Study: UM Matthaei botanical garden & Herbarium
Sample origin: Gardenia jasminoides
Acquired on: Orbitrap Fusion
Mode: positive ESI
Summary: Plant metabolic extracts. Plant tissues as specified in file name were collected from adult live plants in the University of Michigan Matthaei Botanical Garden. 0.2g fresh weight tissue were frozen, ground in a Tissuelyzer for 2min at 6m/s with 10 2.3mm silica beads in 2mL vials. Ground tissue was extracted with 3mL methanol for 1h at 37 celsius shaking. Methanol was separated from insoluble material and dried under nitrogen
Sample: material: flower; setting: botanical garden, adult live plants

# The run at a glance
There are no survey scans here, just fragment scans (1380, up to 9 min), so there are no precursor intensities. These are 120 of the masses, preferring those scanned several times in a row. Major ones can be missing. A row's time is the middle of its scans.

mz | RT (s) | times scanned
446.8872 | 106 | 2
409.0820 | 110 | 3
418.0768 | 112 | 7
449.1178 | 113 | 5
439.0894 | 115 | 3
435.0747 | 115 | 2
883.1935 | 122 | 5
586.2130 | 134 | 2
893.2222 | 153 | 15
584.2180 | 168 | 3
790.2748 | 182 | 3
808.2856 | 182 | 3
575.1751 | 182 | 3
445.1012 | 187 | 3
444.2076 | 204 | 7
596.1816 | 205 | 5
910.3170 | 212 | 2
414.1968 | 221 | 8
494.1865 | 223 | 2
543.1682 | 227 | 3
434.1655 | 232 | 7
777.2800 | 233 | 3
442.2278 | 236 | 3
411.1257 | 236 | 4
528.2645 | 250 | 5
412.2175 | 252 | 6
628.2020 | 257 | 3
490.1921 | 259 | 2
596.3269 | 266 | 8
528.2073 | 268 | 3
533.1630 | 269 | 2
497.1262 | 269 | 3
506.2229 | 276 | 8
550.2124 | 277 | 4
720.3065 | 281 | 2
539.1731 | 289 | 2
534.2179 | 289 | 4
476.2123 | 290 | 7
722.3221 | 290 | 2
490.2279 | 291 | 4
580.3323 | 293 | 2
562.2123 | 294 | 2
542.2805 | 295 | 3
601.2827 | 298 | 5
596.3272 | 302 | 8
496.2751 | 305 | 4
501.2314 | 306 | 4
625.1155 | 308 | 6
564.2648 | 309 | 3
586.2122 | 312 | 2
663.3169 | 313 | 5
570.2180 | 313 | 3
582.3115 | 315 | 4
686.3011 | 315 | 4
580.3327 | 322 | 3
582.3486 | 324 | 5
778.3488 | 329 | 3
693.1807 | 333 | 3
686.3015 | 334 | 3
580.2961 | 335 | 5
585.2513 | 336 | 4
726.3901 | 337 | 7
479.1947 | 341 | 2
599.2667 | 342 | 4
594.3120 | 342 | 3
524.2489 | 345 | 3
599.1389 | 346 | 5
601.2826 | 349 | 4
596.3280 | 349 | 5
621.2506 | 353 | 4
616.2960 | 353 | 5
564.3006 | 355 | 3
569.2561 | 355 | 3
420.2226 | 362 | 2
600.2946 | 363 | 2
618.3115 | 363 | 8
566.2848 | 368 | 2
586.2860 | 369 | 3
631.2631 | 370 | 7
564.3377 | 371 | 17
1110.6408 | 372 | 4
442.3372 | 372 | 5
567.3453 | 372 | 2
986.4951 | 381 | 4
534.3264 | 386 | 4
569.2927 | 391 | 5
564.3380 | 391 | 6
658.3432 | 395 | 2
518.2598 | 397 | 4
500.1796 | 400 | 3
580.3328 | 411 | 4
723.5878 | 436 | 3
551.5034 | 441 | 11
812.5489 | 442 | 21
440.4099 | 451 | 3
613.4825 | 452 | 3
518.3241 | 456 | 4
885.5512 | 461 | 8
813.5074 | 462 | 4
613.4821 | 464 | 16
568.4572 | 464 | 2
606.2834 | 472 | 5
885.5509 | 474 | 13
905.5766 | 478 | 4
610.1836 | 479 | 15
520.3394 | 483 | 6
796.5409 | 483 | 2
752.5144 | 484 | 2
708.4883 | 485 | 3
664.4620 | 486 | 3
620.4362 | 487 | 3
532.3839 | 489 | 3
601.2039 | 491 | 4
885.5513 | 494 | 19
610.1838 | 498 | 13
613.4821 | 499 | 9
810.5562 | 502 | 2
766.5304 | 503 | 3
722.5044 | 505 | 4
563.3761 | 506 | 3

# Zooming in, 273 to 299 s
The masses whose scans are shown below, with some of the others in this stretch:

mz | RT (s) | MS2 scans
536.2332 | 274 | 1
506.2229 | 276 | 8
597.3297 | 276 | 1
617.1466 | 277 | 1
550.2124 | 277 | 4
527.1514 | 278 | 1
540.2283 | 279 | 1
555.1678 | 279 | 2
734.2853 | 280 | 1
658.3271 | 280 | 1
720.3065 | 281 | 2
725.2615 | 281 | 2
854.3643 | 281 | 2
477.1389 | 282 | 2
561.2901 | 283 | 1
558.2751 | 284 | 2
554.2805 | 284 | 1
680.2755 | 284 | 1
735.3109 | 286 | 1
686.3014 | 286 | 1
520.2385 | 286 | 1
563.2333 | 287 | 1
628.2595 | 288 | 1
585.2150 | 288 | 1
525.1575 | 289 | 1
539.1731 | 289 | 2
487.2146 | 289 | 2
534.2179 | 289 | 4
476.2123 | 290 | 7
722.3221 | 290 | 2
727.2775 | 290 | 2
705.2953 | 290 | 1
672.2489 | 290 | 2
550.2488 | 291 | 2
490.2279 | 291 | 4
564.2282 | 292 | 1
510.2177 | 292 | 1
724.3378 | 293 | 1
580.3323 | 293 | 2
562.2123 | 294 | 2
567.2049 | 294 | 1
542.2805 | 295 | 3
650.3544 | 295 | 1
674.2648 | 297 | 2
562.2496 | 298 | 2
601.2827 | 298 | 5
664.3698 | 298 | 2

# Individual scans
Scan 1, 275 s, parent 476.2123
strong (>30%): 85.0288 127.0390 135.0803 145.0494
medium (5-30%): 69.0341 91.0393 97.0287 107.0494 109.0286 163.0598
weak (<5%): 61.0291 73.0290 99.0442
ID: Fragments: 163.0598 C6H11O5+, 145.0494 C6H9O4+, 135.0803 C9H11O+, 127.0390 C6H7O3+, 97.0287 C5H5O2+, 85.0288 C4H5O2+. 2-(hydroxymethyl)-6-[[3,4,5-trihydroxy-6-(4-prop-2-enylphenoxy)oxan-2-yl]methoxy]oxane-3,4,5-triol, C21H30O11, [M+NH4]+, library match (level 2). SMILES C=CCc1ccc(OC2OC(COC3OC(CO)C(O)C(O)C3O)C(O)C(O)C2O)cc1 Stereochemistry is not determined. (Organic oxygen compounds > Organooxygen compounds)

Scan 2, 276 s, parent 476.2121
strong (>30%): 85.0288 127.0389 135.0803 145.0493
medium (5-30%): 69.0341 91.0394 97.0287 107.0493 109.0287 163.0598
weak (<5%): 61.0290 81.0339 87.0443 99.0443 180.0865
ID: [M+NH4]+, C21H30O11, C=CCc1ccc(OC2OC(COC3OC(CO)C(O)C(O)C3O)C(O)C(O)C2O)cc1, 2-(hydroxymethyl)-6-[[3,4,5-trihydroxy-6-(4-prop-2-enylphenoxy)oxan-2-yl]methoxy]oxane-3,4,5-triol [level 2] Stereochemistry is not determined. (Organic oxygen compounds / Organooxygen compounds)

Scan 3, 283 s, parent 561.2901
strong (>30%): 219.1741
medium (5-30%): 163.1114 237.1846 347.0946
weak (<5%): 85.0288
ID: Ion C27H45O12+, likely [M+H]+ of C27H44O12; structure open. Likely class: Prenol lipids.

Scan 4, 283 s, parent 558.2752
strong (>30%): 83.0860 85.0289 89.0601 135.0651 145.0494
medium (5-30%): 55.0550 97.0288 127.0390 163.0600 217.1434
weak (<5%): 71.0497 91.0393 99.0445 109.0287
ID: Ion C23H44NO14+, likely [M+NH4]+ of C23H40O14; structure open. Likely class: Fatty Acyls.

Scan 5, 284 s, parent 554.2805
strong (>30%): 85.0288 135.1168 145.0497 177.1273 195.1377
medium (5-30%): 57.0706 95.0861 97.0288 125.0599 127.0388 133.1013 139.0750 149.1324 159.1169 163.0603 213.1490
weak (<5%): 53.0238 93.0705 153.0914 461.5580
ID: Ion C24H44NO13+, likely [M+NH4]+ of C24H40O13; structure open.

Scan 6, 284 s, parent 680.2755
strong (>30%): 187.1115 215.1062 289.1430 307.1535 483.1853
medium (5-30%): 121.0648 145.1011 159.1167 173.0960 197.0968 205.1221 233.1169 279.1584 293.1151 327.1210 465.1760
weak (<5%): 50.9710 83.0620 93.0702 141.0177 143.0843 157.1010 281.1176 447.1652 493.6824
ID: Fragment formulas: 483.1853 C23H31O11+, 307.1535 C17H23O5+, 289.1430 C17H21O4+, 215.1062 C14H15O2+, 187.1115 C13H15O+, 121.0648 C8H9O+. Ion formula probably C29H46NO17+.

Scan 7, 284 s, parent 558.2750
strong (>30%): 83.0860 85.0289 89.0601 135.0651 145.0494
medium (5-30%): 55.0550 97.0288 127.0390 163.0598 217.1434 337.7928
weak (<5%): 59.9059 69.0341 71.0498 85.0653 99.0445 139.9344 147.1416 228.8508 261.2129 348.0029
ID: Ion C23H44NO14+, likely [M+NH4]+ of C23H40O14; structure open. Likely class: Fatty Acyls.

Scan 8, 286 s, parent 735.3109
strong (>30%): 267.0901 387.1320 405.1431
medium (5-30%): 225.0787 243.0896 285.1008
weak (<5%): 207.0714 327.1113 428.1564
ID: Tentative formulas, best first: C40H51N2O7S2+ 0.15. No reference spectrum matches.

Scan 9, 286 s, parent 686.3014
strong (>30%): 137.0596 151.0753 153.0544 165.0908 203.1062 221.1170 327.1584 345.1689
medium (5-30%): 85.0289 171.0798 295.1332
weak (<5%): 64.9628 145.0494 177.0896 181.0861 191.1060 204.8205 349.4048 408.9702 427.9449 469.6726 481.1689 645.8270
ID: Ion C32H48NO15+, likely [M+NH4]+ of C32H44O15; structure open. Likely class: Lignan glycosides.

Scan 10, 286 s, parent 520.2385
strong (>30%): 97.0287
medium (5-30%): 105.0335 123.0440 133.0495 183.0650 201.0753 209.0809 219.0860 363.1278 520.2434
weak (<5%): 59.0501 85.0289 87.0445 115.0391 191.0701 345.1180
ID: Ion C23H38NO12+, likely [M+NH4]+ of C23H34O12; structure open.

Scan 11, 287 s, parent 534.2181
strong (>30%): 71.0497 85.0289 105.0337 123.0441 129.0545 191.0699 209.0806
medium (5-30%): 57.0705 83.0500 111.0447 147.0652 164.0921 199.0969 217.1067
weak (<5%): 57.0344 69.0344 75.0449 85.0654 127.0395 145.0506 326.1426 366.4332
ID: Ion C23H36NO13+, likely [M+NH4]+ of C23H32O13; structure open.

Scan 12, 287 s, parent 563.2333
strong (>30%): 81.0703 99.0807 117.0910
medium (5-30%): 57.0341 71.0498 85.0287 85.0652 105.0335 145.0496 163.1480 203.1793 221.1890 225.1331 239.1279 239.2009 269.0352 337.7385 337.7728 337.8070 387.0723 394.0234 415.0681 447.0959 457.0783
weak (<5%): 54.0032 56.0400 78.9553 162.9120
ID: Neutral losses: C12H20O10 to 239.1279. Tentative formulas, best first: C25H39O14+ 0.73. Top candidate: [M+H]+ of C25H38O14. Assuming C25H39O14+: assigned ions: 117.0910 C6H13O2+, 99.0807 C6H11O+, 81.0703 C6H9+. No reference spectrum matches.

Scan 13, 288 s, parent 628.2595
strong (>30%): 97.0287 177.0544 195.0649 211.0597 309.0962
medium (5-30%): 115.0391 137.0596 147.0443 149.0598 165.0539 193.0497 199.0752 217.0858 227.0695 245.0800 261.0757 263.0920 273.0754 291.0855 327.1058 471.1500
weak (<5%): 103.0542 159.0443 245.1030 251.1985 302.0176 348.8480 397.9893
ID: Ion formula probably C29H42NO14+.

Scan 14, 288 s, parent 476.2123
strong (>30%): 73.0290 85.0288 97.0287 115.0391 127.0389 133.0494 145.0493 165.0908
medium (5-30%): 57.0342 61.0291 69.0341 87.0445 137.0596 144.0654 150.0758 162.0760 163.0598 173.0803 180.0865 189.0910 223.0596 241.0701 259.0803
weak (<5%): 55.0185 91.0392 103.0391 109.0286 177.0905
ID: Level 3: related to the [M+NH4]+ ion of a known compound, CC(C)=CCc1cc(OC2OC(COC3OCC(O)(CO)C3O)C(O)C(O)C2O)ccc1O, with -CH2 (-14.0157 Da). Likely C21H30O11, observed as [M+NH4]+. The link is tentative.

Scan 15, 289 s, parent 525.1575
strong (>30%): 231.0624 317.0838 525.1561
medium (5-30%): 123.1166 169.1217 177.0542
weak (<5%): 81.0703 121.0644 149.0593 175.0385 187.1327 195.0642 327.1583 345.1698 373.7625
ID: Peaks explained: 317.0838 C11H18NaO9+, 231.0624 C11H12NaO4+, 177.0542 C10H9O3+, 123.1166 C9H15+. Ion C22H30NaO13+, likely [M+Na]+ of C22H30O13; structure open.

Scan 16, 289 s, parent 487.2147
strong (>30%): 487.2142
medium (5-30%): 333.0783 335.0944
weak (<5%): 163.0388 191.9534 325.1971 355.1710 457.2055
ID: Tentatively C=CC(C)(CCC=C(C)CO)OC1OC(COC2OCC(O)C(O)C2O)C(O)C(O)C1O or a related isomer (C21H36O11, [M+Na]+). Likely class: Fatty Acyls.
Candidates for C21H36O11 [M+Na]+, with the chance of each: C=CC(C)(CCC=C(C)CO)OC1OC(COC2OCC(O)C(O)C2O)C(O)C(O)C1O, p=0.17; something else, p=0.83

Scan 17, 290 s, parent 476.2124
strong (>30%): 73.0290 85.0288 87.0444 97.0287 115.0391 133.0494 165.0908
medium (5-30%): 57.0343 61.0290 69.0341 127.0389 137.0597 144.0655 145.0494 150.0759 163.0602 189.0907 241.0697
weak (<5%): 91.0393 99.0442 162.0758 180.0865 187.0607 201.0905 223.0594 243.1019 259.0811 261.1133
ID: Fragments: 165.0908 C10H13O2+, 133.0494 C5H9O4+, 115.0391 C5H7O3+, 97.0287 C5H5O2+. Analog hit: a known compound | CC(C)=CCc1cc(OC2OC(COC3OCC(O)(CO)C3O)C(O)C(O)C2O)ccc1O | [M+NH4]+ | delta -14.0157 | -CH2. Formula C21H30O11, [M+NH4]+. Suggests one CH2 fewer (demethylated form or lower homolog). The scaffold is a hypothesis.

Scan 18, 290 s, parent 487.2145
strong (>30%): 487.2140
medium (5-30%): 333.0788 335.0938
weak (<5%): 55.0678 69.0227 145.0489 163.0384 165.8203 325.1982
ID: Ion C21H36NaO11+, likely [M+Na]+ of C21H36O11; structure open. Likely class: Fatty Acyls.
Candidates for C21H36O11 [M+Na]+, with the chance of each: C=CC(C)(CCC=C(C)CO)OC1OC(COC2OCC(O)C(O)C2O)C(O)C(O)C1O, p=0.08; C=CC(C)(CCC=C(C)CO)OC1OC(COC2OCC(O)(CO)C2O)C(O)C(O)C1O, p=0.05; something else, p=0.87

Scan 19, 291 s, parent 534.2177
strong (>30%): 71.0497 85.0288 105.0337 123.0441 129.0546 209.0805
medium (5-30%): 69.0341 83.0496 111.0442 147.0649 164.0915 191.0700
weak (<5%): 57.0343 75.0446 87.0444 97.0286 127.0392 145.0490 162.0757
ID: Ion C23H36NO13+, likely [M+NH4]+ of C23H32O13; structure open.

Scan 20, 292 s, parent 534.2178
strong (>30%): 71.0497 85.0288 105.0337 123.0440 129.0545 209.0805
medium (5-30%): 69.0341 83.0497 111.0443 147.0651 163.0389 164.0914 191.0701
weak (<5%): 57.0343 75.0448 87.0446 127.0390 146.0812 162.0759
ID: Assigned product ions: 209.0805 C11H13O4+, 129.0545 C6H9O3+, 123.0440 C7H7O2+, 105.0337 C7H5O+, 85.0288 C4H5O2+, 71.0497 C4H7O+. Ion C23H36NO13+, likely [M+NH4]+ of C23H32O13; structure open.

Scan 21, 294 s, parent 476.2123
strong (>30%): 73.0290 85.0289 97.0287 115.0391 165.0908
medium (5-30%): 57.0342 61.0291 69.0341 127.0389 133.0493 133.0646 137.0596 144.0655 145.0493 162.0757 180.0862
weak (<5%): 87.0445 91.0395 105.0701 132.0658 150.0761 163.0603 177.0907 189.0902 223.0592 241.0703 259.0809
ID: Ion C21H34NO11+, likely [M+NH4]+ of C21H30O11; structure open. Likely class: Organooxygen compounds.
Candidates for C21H30O11 [M+NH4]+, with the chance of each: Gein, C=CCc1ccc(OC2OC(COC3OCC(O)C(O)C3O)C(O)C(O)C2O)c(OC)c1, p=0.44; something else, p=0.56

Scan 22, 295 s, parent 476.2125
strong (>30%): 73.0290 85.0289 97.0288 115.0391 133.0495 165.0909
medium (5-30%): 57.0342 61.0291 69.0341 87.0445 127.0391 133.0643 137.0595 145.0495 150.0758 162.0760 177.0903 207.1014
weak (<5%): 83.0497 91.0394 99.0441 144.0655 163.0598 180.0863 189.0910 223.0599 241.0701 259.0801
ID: Level 3: related to the [M+NH4]+ ion of a known compound, CC(C)=CCc1cc(OC2OC(COC3OCC(O)(CO)C3O)C(O)C(O)C2O)ccc1O, with -CH2 (-14.0157 Da). Formula C21H30O11, [M+NH4]+. The link is tentative.

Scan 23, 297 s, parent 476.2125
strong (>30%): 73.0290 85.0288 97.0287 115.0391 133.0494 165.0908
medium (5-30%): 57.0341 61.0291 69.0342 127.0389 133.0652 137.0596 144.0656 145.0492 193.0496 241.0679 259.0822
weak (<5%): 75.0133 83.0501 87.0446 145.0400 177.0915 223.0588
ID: Ion C21H34NO11+, likely [M+NH4]+ of C21H30O11; structure open. Likely class: Organooxygen compounds.
Candidates for C21H30O11 [M+NH4]+, with the chance of each: Gein, C=CCc1ccc(OC2OC(COC3OCC(O)C(O)C3O)C(O)C(O)C2O)c(OC)c1, p=0.44; something else, p=0.56

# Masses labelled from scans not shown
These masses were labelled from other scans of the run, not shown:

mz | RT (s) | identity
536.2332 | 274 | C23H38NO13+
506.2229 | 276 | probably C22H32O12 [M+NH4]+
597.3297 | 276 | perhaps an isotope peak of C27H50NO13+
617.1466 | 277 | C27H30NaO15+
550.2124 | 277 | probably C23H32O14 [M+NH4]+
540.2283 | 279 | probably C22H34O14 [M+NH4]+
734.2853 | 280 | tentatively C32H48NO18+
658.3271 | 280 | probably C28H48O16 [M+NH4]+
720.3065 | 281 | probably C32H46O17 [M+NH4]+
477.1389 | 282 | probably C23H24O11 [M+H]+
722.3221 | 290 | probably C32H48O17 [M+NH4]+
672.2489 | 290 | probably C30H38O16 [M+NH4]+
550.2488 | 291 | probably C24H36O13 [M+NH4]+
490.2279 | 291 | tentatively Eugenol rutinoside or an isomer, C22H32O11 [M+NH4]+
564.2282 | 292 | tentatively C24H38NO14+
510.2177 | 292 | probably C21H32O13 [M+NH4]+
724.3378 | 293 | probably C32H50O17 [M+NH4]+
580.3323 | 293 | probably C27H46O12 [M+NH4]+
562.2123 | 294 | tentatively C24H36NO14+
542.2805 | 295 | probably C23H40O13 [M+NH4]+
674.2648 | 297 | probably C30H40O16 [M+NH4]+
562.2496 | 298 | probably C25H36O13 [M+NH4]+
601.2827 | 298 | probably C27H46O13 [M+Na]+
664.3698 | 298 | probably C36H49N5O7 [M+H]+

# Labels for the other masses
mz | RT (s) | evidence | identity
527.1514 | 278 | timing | probably [M+K]+ of the molecule that gives 506.2229 (C22H32O12)
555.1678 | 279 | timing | probably [M+Na]+ of the molecule that gives 550.2124 (C23H32O14)
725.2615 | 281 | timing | probably [M+Na]+ of the molecule that gives 720.3065 (C32H46O17)
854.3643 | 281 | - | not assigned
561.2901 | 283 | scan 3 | probably C27H44O12 [M+H]+
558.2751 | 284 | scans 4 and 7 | probably C23H40O14 [M+NH4]+
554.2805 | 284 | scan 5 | probably C24H40O13 [M+NH4]+
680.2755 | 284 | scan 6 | tentatively C29H46NO17+
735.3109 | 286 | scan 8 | not assigned
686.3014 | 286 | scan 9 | probably C32H44O15 [M+NH4]+
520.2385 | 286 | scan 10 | probably C23H34O12 [M+NH4]+
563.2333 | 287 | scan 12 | not assigned
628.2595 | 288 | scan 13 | tentatively C29H42NO14+
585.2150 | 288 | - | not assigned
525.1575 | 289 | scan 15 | probably C22H30O13 [M+Na]+
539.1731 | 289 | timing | probably [M+Na]+ of the molecule that gives 534.2179 (C23H32O13)
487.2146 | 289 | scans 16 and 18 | tentatively C=CC(C)(CCC=C(C)CO)OC1OC(COC2OCC(O)C(O)C2O)C(O)C(O)C1O or an isomer, C21H36O11 [M+Na]+
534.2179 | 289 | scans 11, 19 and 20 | probably C23H32O13 [M+NH4]+
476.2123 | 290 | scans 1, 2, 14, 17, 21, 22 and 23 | putatively 2-(hydroxymethyl)-6-[[3,4,5-trihydroxy-6-(4-prop-2-enylphenoxy)oxan-2-yl]methoxy]oxane-3,4,5-triol or an isomer, C21H30O11 [M+NH4]+
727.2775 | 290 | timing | probably [M+Na]+ of the molecule that gives 722.3221 (C32H48O17)
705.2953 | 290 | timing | probably [M+H]+ of the molecule that gives 722.3221 (C32H48O17)
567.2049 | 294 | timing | probably [M+Na]+ of the molecule that gives 562.2496 (C25H36O13)
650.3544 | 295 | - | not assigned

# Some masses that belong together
- At 276 s, 2 masses probably come from one molecule, C22H32O12: 506.2229 [M+NH4]+ and 527.1514 [M+K]+.
- At 277 s, 2 masses probably come from one molecule, C23H32O14: 550.2124 [M+NH4]+ and 555.1678 [M+Na]+.
- At 281 s, 2 masses probably come from one molecule, C32H46O17: 720.3065 [M+NH4]+ and 725.2615 [M+Na]+.
- At 289 s, 2 masses probably come from one molecule, C23H32O13: 534.2179 [M+NH4]+ and 539.1731 [M+Na]+.
- At 290 s, 3 masses probably come from one molecule, C32H48O17: 722.3221 [M+NH4]+, 705.2953 [M+H]+ and 727.2775 [M+Na]+.
- At 298 s, 2 masses probably come from one molecule, C25H36O13: 562.2496 [M+NH4]+ and 567.2049 [M+Na]+.